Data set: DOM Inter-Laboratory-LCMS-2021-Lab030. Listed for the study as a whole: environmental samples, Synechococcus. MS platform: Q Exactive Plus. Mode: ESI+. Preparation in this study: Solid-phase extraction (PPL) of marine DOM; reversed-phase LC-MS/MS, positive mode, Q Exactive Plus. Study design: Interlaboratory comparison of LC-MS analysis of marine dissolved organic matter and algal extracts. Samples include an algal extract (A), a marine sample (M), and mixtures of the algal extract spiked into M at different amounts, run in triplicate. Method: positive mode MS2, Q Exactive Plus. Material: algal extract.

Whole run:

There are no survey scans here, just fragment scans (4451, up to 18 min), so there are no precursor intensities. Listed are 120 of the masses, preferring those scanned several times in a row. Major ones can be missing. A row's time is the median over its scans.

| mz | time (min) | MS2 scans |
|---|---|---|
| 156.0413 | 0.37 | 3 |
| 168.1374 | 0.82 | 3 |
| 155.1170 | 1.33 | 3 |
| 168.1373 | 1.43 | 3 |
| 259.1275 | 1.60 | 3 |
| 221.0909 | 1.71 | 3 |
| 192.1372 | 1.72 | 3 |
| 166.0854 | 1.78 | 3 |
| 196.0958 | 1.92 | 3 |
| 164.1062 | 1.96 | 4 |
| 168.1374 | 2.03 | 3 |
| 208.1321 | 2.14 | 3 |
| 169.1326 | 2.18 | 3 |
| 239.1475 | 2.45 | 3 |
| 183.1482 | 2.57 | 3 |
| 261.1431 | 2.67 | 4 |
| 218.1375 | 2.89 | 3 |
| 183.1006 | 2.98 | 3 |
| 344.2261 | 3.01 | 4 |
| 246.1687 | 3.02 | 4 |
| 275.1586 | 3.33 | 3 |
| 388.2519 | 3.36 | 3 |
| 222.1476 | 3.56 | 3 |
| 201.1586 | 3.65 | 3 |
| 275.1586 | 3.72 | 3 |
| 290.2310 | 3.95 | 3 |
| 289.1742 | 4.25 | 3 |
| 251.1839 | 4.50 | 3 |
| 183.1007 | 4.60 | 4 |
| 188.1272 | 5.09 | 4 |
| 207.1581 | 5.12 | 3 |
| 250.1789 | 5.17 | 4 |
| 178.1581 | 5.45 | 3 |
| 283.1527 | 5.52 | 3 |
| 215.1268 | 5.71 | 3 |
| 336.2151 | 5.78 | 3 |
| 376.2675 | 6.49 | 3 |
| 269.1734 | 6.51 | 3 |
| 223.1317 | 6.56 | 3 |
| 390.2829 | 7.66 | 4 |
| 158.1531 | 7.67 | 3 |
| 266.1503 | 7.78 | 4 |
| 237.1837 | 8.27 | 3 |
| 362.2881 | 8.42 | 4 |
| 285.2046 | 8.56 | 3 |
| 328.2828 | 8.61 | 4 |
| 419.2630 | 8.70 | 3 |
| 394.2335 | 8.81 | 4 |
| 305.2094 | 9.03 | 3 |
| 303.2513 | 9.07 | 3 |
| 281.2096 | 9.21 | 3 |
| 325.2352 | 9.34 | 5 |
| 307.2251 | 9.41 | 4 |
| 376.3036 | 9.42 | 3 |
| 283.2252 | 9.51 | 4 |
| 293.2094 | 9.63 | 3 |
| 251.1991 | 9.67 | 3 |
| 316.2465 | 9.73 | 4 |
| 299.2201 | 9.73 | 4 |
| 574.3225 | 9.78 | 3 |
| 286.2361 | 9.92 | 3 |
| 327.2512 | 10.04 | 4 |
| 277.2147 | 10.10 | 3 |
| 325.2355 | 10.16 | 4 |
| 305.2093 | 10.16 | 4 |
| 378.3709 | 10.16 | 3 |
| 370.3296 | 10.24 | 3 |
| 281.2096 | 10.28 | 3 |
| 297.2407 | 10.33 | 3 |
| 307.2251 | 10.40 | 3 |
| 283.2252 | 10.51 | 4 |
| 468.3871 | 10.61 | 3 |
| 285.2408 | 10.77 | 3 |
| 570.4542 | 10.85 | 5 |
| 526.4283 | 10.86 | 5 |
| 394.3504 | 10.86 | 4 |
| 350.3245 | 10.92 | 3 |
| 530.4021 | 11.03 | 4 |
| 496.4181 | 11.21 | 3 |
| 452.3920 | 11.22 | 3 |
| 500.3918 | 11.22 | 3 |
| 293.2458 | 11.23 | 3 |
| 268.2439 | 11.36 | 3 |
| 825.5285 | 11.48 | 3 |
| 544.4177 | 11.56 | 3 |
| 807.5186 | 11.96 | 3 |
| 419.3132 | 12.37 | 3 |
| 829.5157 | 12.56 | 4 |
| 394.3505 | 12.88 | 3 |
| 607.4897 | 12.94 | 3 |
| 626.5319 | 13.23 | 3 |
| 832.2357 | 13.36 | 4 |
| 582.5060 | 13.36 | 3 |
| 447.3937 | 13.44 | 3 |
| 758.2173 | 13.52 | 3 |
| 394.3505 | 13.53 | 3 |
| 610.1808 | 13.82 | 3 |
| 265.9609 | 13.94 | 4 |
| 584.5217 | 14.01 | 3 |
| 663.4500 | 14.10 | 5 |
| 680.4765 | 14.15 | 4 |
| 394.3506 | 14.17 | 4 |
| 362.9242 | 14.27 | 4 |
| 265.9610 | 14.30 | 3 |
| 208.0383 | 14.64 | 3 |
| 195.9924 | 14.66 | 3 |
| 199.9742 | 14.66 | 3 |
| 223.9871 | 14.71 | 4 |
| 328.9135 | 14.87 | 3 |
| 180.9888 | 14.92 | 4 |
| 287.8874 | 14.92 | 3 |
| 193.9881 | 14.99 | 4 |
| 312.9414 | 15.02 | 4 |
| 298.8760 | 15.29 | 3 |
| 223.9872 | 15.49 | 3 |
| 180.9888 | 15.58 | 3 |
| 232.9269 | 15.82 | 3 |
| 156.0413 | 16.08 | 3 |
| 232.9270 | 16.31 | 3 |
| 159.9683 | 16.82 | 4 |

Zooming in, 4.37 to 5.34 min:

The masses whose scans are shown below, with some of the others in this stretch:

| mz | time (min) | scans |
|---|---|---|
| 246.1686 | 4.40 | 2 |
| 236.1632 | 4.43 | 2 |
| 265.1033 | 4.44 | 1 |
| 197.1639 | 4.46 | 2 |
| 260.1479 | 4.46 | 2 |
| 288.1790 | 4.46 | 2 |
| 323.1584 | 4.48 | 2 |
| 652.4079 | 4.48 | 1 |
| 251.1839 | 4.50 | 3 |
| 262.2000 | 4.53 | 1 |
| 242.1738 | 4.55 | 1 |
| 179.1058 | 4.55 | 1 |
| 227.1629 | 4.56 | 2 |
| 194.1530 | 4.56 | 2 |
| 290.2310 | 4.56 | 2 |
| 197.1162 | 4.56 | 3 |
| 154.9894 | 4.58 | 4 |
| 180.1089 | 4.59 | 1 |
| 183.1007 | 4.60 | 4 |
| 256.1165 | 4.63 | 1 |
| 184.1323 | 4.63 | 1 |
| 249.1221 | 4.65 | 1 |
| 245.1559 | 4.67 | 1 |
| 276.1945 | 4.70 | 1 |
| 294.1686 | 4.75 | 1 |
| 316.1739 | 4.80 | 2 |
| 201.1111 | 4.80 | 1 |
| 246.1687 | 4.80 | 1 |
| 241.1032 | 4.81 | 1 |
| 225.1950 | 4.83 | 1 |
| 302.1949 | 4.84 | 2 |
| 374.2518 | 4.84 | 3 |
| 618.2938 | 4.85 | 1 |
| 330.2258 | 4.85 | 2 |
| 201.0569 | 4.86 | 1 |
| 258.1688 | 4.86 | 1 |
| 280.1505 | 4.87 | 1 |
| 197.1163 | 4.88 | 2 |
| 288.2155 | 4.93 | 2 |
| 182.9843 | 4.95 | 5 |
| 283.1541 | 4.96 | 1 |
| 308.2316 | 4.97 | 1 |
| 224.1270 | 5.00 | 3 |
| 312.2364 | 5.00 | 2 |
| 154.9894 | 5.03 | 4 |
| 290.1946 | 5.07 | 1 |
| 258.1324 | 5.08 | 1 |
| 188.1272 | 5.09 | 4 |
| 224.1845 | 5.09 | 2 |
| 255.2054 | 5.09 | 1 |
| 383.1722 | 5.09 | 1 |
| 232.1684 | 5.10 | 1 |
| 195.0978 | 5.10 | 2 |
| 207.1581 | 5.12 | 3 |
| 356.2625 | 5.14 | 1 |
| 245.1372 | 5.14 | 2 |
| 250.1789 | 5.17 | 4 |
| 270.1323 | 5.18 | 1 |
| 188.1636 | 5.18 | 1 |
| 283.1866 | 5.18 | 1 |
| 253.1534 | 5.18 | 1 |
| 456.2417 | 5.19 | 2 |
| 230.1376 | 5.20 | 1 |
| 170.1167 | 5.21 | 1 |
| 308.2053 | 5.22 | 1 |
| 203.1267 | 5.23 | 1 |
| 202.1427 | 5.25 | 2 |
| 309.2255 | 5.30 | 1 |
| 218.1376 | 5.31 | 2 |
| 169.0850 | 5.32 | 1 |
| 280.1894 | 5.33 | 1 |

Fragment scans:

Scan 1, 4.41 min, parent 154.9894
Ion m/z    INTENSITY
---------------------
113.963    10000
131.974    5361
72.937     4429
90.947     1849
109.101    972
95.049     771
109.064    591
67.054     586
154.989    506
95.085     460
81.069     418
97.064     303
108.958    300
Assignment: Likely inorganic or metal-containing ion.

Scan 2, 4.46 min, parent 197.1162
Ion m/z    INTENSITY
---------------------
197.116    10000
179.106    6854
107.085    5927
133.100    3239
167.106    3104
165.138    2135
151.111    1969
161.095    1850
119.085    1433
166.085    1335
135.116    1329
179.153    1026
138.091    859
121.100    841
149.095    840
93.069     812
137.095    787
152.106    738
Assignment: C11H17O3+; most likely C11H16O3 as [M+H]+. No structure assigned.
Peak assignments: 93.069 C7H9+; 107.085 C8H11+ loss of C3H6O3; 119.085 C9H11+ loss of C2H6O3; 121.100 C9H13+ loss of C2H4O3; 133.100 C10H13+ loss of CH2O2 + H2O; 135.116 C10H15+ loss of CH2O3; 137.095 C9H13O+ loss of C2H4O2; 149.095 C10H13O+ loss of CH4O2; 151.111 C10H15O+ loss of CH2O2; 161.095 C11H13O+ loss of 2 H2O; 167.106 C10H15O2+ loss of CH2O; 179.106 C11H15O2+ loss of H2O; 197.116 C11H17O3+ (precursor)

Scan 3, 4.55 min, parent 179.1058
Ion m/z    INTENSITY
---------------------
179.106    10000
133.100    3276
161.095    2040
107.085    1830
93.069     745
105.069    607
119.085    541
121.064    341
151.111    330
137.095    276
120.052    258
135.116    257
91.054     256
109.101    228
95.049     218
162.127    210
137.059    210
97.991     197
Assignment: Elutes with scan 2, and the two masses fit one molecule, C11H16O3, as [M+H]+ there and [M+H-H2O]+ here. That would make the ion C11H15O2+.
Peak assignments: 91.054 C7H7+ loss of C4H8O2; 93.069 C7H9+ loss of C4H6O2; 95.049 C6H7O+ loss of C5H8O; 105.069 C8H9+ loss of C3H6O2; 107.085 C8H11+ loss of C3H4O2; 109.101 C8H13+ loss of C3H2O2; 119.085 C9H11+ loss of C2H4O2; 121.064 C8H9O+ loss of C3H6O; 133.100 C10H13+ loss of CH2O2; 135.116 C10H15+ loss of CO2; 137.059 C8H9O2+ loss of C3H6; 137.095 C9H13O+ loss of C2H2O; 151.111 C10H15O+ loss of CO; 161.095 C11H13O+ loss of H2O; 179.106 C11H15O2+ (precursor)

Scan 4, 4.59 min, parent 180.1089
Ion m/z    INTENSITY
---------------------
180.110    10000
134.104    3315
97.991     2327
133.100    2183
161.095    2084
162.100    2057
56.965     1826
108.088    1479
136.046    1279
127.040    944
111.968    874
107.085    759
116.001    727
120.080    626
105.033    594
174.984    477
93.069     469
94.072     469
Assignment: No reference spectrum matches. No confident formula. Mass differences fit H2O to 162.100, CH2O2 to 134.104.

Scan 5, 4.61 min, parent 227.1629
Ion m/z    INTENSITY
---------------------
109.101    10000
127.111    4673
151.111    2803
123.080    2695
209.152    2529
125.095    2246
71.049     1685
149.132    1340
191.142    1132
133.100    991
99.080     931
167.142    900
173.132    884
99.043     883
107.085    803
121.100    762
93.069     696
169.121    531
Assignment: Ion formula C13H23O3+; adduct and structure open.
Peak assignments: 71.049 C4H7O+; 93.069 C7H9+; 99.043 C5H7O2+; 99.080 C6H11O+; 107.085 C8H11+; 109.101 C8H13+; 121.100 C9H13+; 123.080 C8H11O+; 125.095 C8H13O+; 127.111 C8H15O+; 133.100 C10H13+; 149.132 C11H17+ loss of C2H6O3; 151.111 C10H15O+ loss of C3H8O2; 167.142 C11H19O+ loss of C2H4O2; 169.121 C10H17O2+ loss of C3H6O; 173.132 C13H17+ loss of 3 H2O; 191.142 C13H19O+ loss of 2 H2O; 209.152 C13H21O2+ loss of H2O

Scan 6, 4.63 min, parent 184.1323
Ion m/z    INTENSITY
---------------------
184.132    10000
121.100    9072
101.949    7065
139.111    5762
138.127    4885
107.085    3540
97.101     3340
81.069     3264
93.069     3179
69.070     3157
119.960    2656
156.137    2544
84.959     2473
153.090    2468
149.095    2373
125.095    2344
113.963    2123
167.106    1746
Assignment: Ion formula C10H18NO2+; adduct and structure open.
Peak assignments: 69.070 C5H9+; 81.069 C6H9+; 93.069 C7H9+ loss of C3H9NO2; 97.101 C7H13+ loss of C3H5NO2; 107.085 C8H11+ loss of C2H7NO2; 121.100 C9H13+ loss of CH5NO2; 125.095 C8H13O+ loss of C2H5NO; 138.127 C9H16N+ loss of CH2O2; 139.111 C9H15O+ loss of CH3NO; 149.095 C10H13O+ loss of H2O + NH3; 153.090 C9H13O2+ loss of CH5N; 156.137 C9H18NO+ loss of CO; 167.106 C10H15O2+ loss of NH3; 184.132 C10H18NO2+ (precursor)

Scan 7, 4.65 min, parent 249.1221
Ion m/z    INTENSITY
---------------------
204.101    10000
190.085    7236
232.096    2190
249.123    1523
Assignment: Ion formula C13H17N2O3+; adduct and structure open.
Peak assignments: 190.085 C11H12NO2+ loss of C2H5NO; 204.101 C12H14NO2+ loss of CH3NO; 232.096 C13H14NO3+ loss of NH3; 249.123 C13H17N2O3+ (precursor)

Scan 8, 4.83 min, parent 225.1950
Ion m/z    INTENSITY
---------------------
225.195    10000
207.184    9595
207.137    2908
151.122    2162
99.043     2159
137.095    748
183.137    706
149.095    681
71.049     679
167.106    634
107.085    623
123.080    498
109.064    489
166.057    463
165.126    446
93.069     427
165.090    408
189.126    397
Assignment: C13H25N2O+; most likely C13H24N2O as [M+H]+. No structure assigned.
Peak assignments: 71.049 C4H7O+; 93.069 C7H9+; 107.085 C8H11+; 109.064 C7H9O+; 123.080 C8H11O+; 137.095 C9H13O+ loss of C4H12N2; 151.122 C9H15N2+ loss of C4H10O; 165.126 C11H17O+ loss of C2H8N2; 207.184 C13H23N2+ loss of H2O; 225.195 C13H25N2O+ (precursor)

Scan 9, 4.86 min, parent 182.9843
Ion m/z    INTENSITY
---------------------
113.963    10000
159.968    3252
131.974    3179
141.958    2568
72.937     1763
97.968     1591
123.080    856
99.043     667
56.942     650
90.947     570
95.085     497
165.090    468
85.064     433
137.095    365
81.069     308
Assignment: Likely inorganic or metal-containing ion.

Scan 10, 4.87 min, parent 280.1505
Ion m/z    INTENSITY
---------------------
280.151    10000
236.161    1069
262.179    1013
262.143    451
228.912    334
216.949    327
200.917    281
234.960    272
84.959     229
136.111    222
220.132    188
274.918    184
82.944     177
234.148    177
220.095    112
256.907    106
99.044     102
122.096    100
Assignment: Ion formula C13H23NNaO4+; adduct and structure open. This ion alone may not settle the call.

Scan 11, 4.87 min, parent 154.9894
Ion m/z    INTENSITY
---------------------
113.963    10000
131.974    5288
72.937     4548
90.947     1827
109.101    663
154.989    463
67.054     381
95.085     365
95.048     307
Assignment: Likely inorganic or metal-containing ion.

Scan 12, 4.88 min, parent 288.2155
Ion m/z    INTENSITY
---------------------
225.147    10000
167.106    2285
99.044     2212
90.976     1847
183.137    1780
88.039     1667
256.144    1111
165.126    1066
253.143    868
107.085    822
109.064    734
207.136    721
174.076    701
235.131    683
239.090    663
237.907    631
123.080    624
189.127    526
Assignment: C15H30NO4+; most likely C15H26O4 as [M+NH4]+. No structure assigned.
Peak assignments: 99.044 C5H7O2+; 107.085 C8H11+; 109.064 C7H9O+; 123.080 C8H11O+; 174.076 C7H12NO4+; 183.137 C11H19O2+; 189.127 C13H17O+; 207.136 C13H19O2+; 225.147 C13H21O3+

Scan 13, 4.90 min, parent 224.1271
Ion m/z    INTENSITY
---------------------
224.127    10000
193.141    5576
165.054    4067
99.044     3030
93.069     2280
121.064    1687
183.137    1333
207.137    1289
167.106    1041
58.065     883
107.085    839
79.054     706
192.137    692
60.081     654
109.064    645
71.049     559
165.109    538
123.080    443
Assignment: Tentative composition C12H18NO3+.
Peak assignments: 58.065 C3H8N+; 60.081 C3H10N+; 71.049 C4H7O+; 79.054 C6H7+; 93.069 C7H9+; 99.044 C5H7O2+; 107.085 C8H11+; 109.064 C7H9O+; 121.064 C8H9O+; 123.080 C8H11O+; 165.054 C9H9O3+ loss of C3H9N; 167.106 C10H15O2+ loss of C2H3NO; 224.127 C12H18NO3+ (precursor)

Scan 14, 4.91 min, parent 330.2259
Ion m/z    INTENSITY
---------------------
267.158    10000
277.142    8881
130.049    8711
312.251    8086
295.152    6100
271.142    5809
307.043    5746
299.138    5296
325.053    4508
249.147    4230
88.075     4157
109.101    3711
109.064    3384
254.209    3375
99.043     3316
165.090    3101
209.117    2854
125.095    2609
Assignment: Tentative composition C17H32NO5+.
Peak assignments: 88.075 C4H10NO+; 99.043 C5H7O2+; 109.064 C7H9O+; 109.101 C8H13+; 125.095 C8H13O+; 130.049 C5H8NO3+; 165.090 C10H13O2+; 249.147 C15H21O3+; 267.158 C15H23O4+

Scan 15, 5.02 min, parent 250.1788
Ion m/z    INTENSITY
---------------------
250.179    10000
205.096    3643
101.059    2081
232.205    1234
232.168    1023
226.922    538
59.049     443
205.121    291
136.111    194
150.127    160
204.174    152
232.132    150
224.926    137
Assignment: C15H24NO2+; most likely C15H23NO2 as [M+H]+. No structure assigned.

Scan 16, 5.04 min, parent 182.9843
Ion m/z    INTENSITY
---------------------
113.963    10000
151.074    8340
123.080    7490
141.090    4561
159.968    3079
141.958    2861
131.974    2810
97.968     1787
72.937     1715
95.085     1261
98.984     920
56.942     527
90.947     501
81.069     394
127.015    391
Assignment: Reads as iron adduct ion (FeC5H7N2O2+). This scan alone may not settle the call.

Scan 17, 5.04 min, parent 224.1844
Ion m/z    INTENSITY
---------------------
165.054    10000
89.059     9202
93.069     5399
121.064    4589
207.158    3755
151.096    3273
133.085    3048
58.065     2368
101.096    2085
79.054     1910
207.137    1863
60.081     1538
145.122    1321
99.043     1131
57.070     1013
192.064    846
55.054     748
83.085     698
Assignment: Ion formula C10H26NO4+; adduct and structure open. Class: Organooxygen compounds.
Peak assignments: 55.054 C4H7+; 57.070 C4H9+; 79.054 C6H7+; 83.085 C6H11+; 89.059 C4H9O2+; 93.069 C7H9+; 99.043 C5H7O2+; 101.096 C6H13O+; 145.122 C8H17O2+; 151.096 C6H15O4+ loss of C4H11N; 207.158 C10H23O4+ loss of NH3

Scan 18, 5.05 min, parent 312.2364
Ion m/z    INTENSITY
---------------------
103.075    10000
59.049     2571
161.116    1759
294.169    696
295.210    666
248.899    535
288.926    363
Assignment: C14H34NO6+; most likely C14H30O6 as [M+NH4]+. No structure assigned. Class: Organooxygen compounds.
Peak assignments: 59.049 C3H7O+; 103.075 C5H11O2+; 161.116 C8H17O3+; 295.210 C14H31O6+ loss of NH3

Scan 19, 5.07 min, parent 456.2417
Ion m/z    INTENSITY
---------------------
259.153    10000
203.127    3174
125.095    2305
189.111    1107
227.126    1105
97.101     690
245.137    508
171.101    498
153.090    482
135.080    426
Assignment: C19H38NO11+; most likely C19H34O11 as [M+NH4]+. No structure assigned. Class: Glycerolipids.
Peak assignments: 97.101 C7H13+; 125.095 C8H13O+; 135.080 C9H11O+; 153.090 C9H13O2+; 171.101 C9H15O3+; 189.111 C9H17O4+; 203.127 C10H19O4+; 227.126 C12H19O4+; 245.137 C12H21O5+; 259.153 C13H23O5+

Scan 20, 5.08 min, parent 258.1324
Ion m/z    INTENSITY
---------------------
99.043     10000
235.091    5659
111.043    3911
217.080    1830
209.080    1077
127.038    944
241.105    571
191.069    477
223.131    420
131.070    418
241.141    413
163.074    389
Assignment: C12H20NO5+; most likely C12H16O5 as [M+NH4]+. No structure assigned.
Peak assignments: 99.043 C5H7O2+; 111.043 C6H7O2+; 127.038 C6H7O3+; 131.070 C6H11O3+; 191.069 C11H11O3+; 209.080 C11H13O4+; 241.105 C12H17O5+ loss of NH3

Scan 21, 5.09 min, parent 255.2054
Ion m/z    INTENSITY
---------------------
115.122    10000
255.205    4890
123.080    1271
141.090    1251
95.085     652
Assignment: Ion formula C14H27N2O2+; adduct and structure open.
Peak assignments: 95.085 C7H11+; 115.122 C6H15N2+; 123.080 C8H11O+; 141.090 C8H13O2+; 255.205 C14H27N2O2+ (precursor)

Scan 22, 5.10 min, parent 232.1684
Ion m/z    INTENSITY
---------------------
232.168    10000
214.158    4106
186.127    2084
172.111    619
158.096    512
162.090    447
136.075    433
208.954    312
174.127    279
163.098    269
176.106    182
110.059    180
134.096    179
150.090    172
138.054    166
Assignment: Ion formula C15H22NO+; adduct and structure open.
Peak assignments: 110.059 C6H8NO+; 134.096 C9H12N+ loss of C6H10O; 136.075 C8H10NO+ loss of C7H12; 150.090 C9H12NO+ loss of C6H10; 158.096 C11H12N+ loss of C4H10O; 162.090 C10H12NO+ loss of C5H10; 172.111 C12H14N+ loss of C3H8O; 174.127 C12H16N+ loss of C3H6O; 176.106 C11H14NO+ loss of C4H8; 186.127 C13H16N+ loss of C2H6O; 214.158 C15H20N+ loss of H2O; 232.168 C15H22NO+ (precursor)

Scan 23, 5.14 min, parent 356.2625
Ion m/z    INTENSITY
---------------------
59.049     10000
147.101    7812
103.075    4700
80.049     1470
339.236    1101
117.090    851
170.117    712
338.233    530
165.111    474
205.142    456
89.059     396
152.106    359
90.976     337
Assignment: C16H38NO7+; most likely C16H34O7 as [M+NH4]+. No structure assigned. Class: Organooxygen compounds.
Peak assignments: 59.049 C3H7O+; 103.075 C5H11O2+; 117.090 C6H13O2+; 147.101 C7H15O3+; 165.111 C7H17O4+; 170.117 C9H16NO2+; 339.236 C16H35O7+ loss of NH3

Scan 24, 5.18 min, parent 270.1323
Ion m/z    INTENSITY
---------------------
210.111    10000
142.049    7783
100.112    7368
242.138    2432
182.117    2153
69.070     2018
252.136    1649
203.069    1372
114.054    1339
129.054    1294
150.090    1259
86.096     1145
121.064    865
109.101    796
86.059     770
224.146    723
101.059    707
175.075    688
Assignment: Ion formula C13H20NO5+; adduct and structure open.
Peak assignments: 69.070 C5H9+; 86.059 C4H8NO+; 86.096 C5H12N+; 100.112 C6H14N+; 101.059 C5H9O2+; 109.101 C8H13+; 114.054 C5H8NO2+; 121.064 C8H9O+; 129.054 C6H9O3+; 142.049 C6H8NO3+; 150.090 C9H12NO+; 175.075 C11H11O2+; 182.117 C10H16NO2+ loss of C3H4O3; 203.069 C12H11O3+; 210.111 C11H16NO3+ loss of C2H4O2; 242.138 C12H20NO4+ loss of CO

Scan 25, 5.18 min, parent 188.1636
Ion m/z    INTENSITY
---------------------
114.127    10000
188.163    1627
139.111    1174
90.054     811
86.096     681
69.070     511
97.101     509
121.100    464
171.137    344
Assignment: Ion formula C10H22NO2+; adduct and structure open. Class: Carboxylic acids and derivatives.
Peak assignments: 69.070 C5H9+; 86.096 C5H12N+; 90.054 C3H8NO2+ loss of C7H14; 97.101 C7H13+ loss of C3H9NO2; 114.127 C7H16N+ loss of C3H6O2; 121.100 C9H13+; 139.111 C9H15O+; 188.163 C10H22NO2+ (precursor)

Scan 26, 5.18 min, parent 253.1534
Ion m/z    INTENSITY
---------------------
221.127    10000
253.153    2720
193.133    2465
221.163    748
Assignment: C13H21N2O3+; most likely C13H20N2O3 as [M+H]+. No structure assigned.
Peak assignments: 193.133 C11H17N2O+ loss of C2H4O2; 221.127 C12H17N2O2+ loss of CH4O; 253.153 C13H21N2O3+ (precursor)

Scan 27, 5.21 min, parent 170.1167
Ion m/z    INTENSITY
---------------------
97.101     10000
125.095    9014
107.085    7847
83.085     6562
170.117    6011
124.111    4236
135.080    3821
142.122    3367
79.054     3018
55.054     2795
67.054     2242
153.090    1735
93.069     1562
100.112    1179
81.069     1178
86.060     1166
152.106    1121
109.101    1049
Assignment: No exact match. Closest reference: Azelaic acid, O=C(O)CCCCCCCC(=O)O ([M+H-H2O]+ 171.1016), shifted by -0.9840 (+HN -O). That gives C9H16NO2+. The link is tentative.
Peak assignments: 55.054 C4H7+; 67.054 C5H7+; 79.054 C6H7+ loss of C3H9NO2; 81.069 C6H9+ loss of C3H7NO2; 83.085 C6H11+ loss of C3H5NO2; 93.069 C7H9+ loss of C2H7NO2; 97.101 C7H13+ loss of C2H3NO2; 100.112 C6H14N+ loss of C3H2O2; 107.085 C8H11+ loss of CH5NO2; 124.111 C8H14N+ loss of CH2O2; 125.095 C8H13O+ loss of CH3NO; 135.080 C9H11O+ loss of H2O + NH3; 152.106 C9H14NO+ loss of H2O; 153.090 C9H13O2+ loss of NH3; 170.117 C9H16NO2+ (precursor)

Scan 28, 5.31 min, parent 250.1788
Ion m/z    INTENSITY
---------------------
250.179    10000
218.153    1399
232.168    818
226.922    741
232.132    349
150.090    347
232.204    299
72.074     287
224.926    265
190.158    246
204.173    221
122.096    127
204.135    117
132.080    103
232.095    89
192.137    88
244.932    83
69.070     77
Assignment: Ion formula C15H24NO2+; adduct and structure open.
Peak assignments: 69.070 C5H9+; 122.096 C8H12N+; 132.080 C9H10N+; 150.090 C9H12NO+; 190.158 C13H20N+ loss of C2H4O2; 192.137 C12H18NO+ loss of C3H6O; 204.173 C14H22N+ loss of CH2O2; 218.153 C14H20NO+ loss of CH4O; 232.168 C15H22NO+ loss of H2O; 250.179 C15H24NO2+ (precursor)

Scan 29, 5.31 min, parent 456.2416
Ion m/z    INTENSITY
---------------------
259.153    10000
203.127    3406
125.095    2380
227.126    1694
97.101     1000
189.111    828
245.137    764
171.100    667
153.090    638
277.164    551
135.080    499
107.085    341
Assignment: C19H38NO11+; most likely C19H34O11 as [M+NH4]+. No structure assigned. Class: Glycerolipids.
Peak assignments: 97.101 C7H13+; 125.095 C8H13O+; 135.080 C9H11O+; 153.090 C9H13O2+; 171.100 C9H15O3+; 189.111 C9H17O4+; 203.127 C10H19O4+; 227.126 C12H19O4+; 245.137 C12H21O5+; 259.153 C13H23O5+; 277.164 C13H25O6+

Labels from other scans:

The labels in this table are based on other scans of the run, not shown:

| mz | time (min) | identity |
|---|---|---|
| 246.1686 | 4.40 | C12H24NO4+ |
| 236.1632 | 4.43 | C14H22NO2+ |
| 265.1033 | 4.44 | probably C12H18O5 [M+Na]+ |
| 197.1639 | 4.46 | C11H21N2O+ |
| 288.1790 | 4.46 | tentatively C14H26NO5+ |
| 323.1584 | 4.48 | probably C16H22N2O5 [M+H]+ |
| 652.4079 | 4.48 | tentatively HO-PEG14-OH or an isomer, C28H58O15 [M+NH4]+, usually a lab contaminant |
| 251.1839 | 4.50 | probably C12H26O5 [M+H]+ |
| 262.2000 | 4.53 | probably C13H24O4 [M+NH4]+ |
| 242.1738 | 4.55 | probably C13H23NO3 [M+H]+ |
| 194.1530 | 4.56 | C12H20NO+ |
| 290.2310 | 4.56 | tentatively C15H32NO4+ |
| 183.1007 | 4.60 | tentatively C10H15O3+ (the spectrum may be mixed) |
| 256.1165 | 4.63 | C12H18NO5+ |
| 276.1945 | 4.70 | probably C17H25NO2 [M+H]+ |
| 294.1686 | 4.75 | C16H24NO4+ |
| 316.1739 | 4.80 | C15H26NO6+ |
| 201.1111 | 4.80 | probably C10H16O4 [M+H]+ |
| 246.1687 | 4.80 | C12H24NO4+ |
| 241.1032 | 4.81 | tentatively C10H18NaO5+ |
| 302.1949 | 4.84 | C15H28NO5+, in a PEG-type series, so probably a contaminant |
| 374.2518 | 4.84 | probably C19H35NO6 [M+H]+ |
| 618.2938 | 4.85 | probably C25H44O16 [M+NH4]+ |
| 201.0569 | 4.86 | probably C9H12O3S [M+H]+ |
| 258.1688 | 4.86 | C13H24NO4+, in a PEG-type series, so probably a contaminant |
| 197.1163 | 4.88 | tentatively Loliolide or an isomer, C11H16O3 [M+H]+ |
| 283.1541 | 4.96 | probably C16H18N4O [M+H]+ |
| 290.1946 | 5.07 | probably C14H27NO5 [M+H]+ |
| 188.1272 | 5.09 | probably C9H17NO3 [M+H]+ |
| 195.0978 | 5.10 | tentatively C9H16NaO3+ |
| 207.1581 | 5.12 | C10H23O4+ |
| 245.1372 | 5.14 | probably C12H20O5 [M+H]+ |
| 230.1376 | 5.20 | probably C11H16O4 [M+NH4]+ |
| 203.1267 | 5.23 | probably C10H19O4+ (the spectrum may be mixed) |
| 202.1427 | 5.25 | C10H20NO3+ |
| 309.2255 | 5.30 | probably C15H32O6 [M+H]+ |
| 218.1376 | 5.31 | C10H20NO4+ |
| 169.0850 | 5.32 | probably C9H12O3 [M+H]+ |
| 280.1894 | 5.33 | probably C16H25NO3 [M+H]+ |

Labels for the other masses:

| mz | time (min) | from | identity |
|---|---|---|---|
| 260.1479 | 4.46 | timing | probably [M+NH4]+ of the molecule that gives 265.1033 (C12H18O5) |
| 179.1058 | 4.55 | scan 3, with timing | probably [M+H-H2O]+ of the molecule that gives 197.1162 (C11H16O3) |
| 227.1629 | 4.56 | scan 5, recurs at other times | C13H23O3+ (perhaps background, or a peak's tail) |
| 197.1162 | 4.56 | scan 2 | probably C11H16O3 [M+H]+ |
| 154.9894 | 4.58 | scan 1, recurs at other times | probably an inorganic or metal-containing ion (perhaps background, or a peak's tail) |
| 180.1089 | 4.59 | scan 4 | unknown |
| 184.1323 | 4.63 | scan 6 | C10H18NO2+ |
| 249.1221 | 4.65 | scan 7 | C13H17N2O3+ |
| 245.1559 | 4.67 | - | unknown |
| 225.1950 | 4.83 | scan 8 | probably C13H24N2O [M+H]+ |
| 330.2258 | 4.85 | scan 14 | tentatively C17H32NO5+ |
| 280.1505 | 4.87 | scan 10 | probably C13H23NNaO4+ |
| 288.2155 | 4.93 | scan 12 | probably C15H26O4 [M+NH4]+ |
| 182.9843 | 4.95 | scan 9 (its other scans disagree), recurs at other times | probably an inorganic or metal-containing ion (perhaps background, or a peak's tail) |
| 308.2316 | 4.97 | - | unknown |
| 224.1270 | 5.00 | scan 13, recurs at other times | tentatively C12H18NO3+ (perhaps background, or a peak's tail) |
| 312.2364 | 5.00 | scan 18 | probably C14H30O6 [M+NH4]+ |
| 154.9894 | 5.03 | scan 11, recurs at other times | probably an inorganic or metal-containing ion (perhaps background, or a peak's tail) |
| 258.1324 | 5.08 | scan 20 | probably C12H16O5 [M+NH4]+ |
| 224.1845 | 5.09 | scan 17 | C10H26NO4+ |
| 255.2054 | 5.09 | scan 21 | C14H27N2O2+ |
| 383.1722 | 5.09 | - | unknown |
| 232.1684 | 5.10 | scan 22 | C15H22NO+ |
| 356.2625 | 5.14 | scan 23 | probably C16H34O7 [M+NH4]+ |
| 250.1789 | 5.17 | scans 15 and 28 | probably C15H23NO2 [M+H]+ |
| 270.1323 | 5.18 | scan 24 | C13H20NO5+ |
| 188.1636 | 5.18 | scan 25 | C10H22NO2+ |
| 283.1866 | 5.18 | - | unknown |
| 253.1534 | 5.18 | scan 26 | probably C13H20N2O3 [M+H]+ |
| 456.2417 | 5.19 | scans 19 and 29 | probably C19H34O11 [M+NH4]+ |
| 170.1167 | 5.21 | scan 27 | C9H16NO2+ |
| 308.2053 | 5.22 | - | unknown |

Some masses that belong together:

- At 4.44 min, 2 masses probably come from one molecule, C12H18O5: 265.1033 [M+Na]+ and 260.1479 [M+NH4]+.
- At 4.56 min, 2 masses probably come from one molecule, C11H16O3: 197.1162 [M+H]+ and 179.1058 [M+H-H2O]+.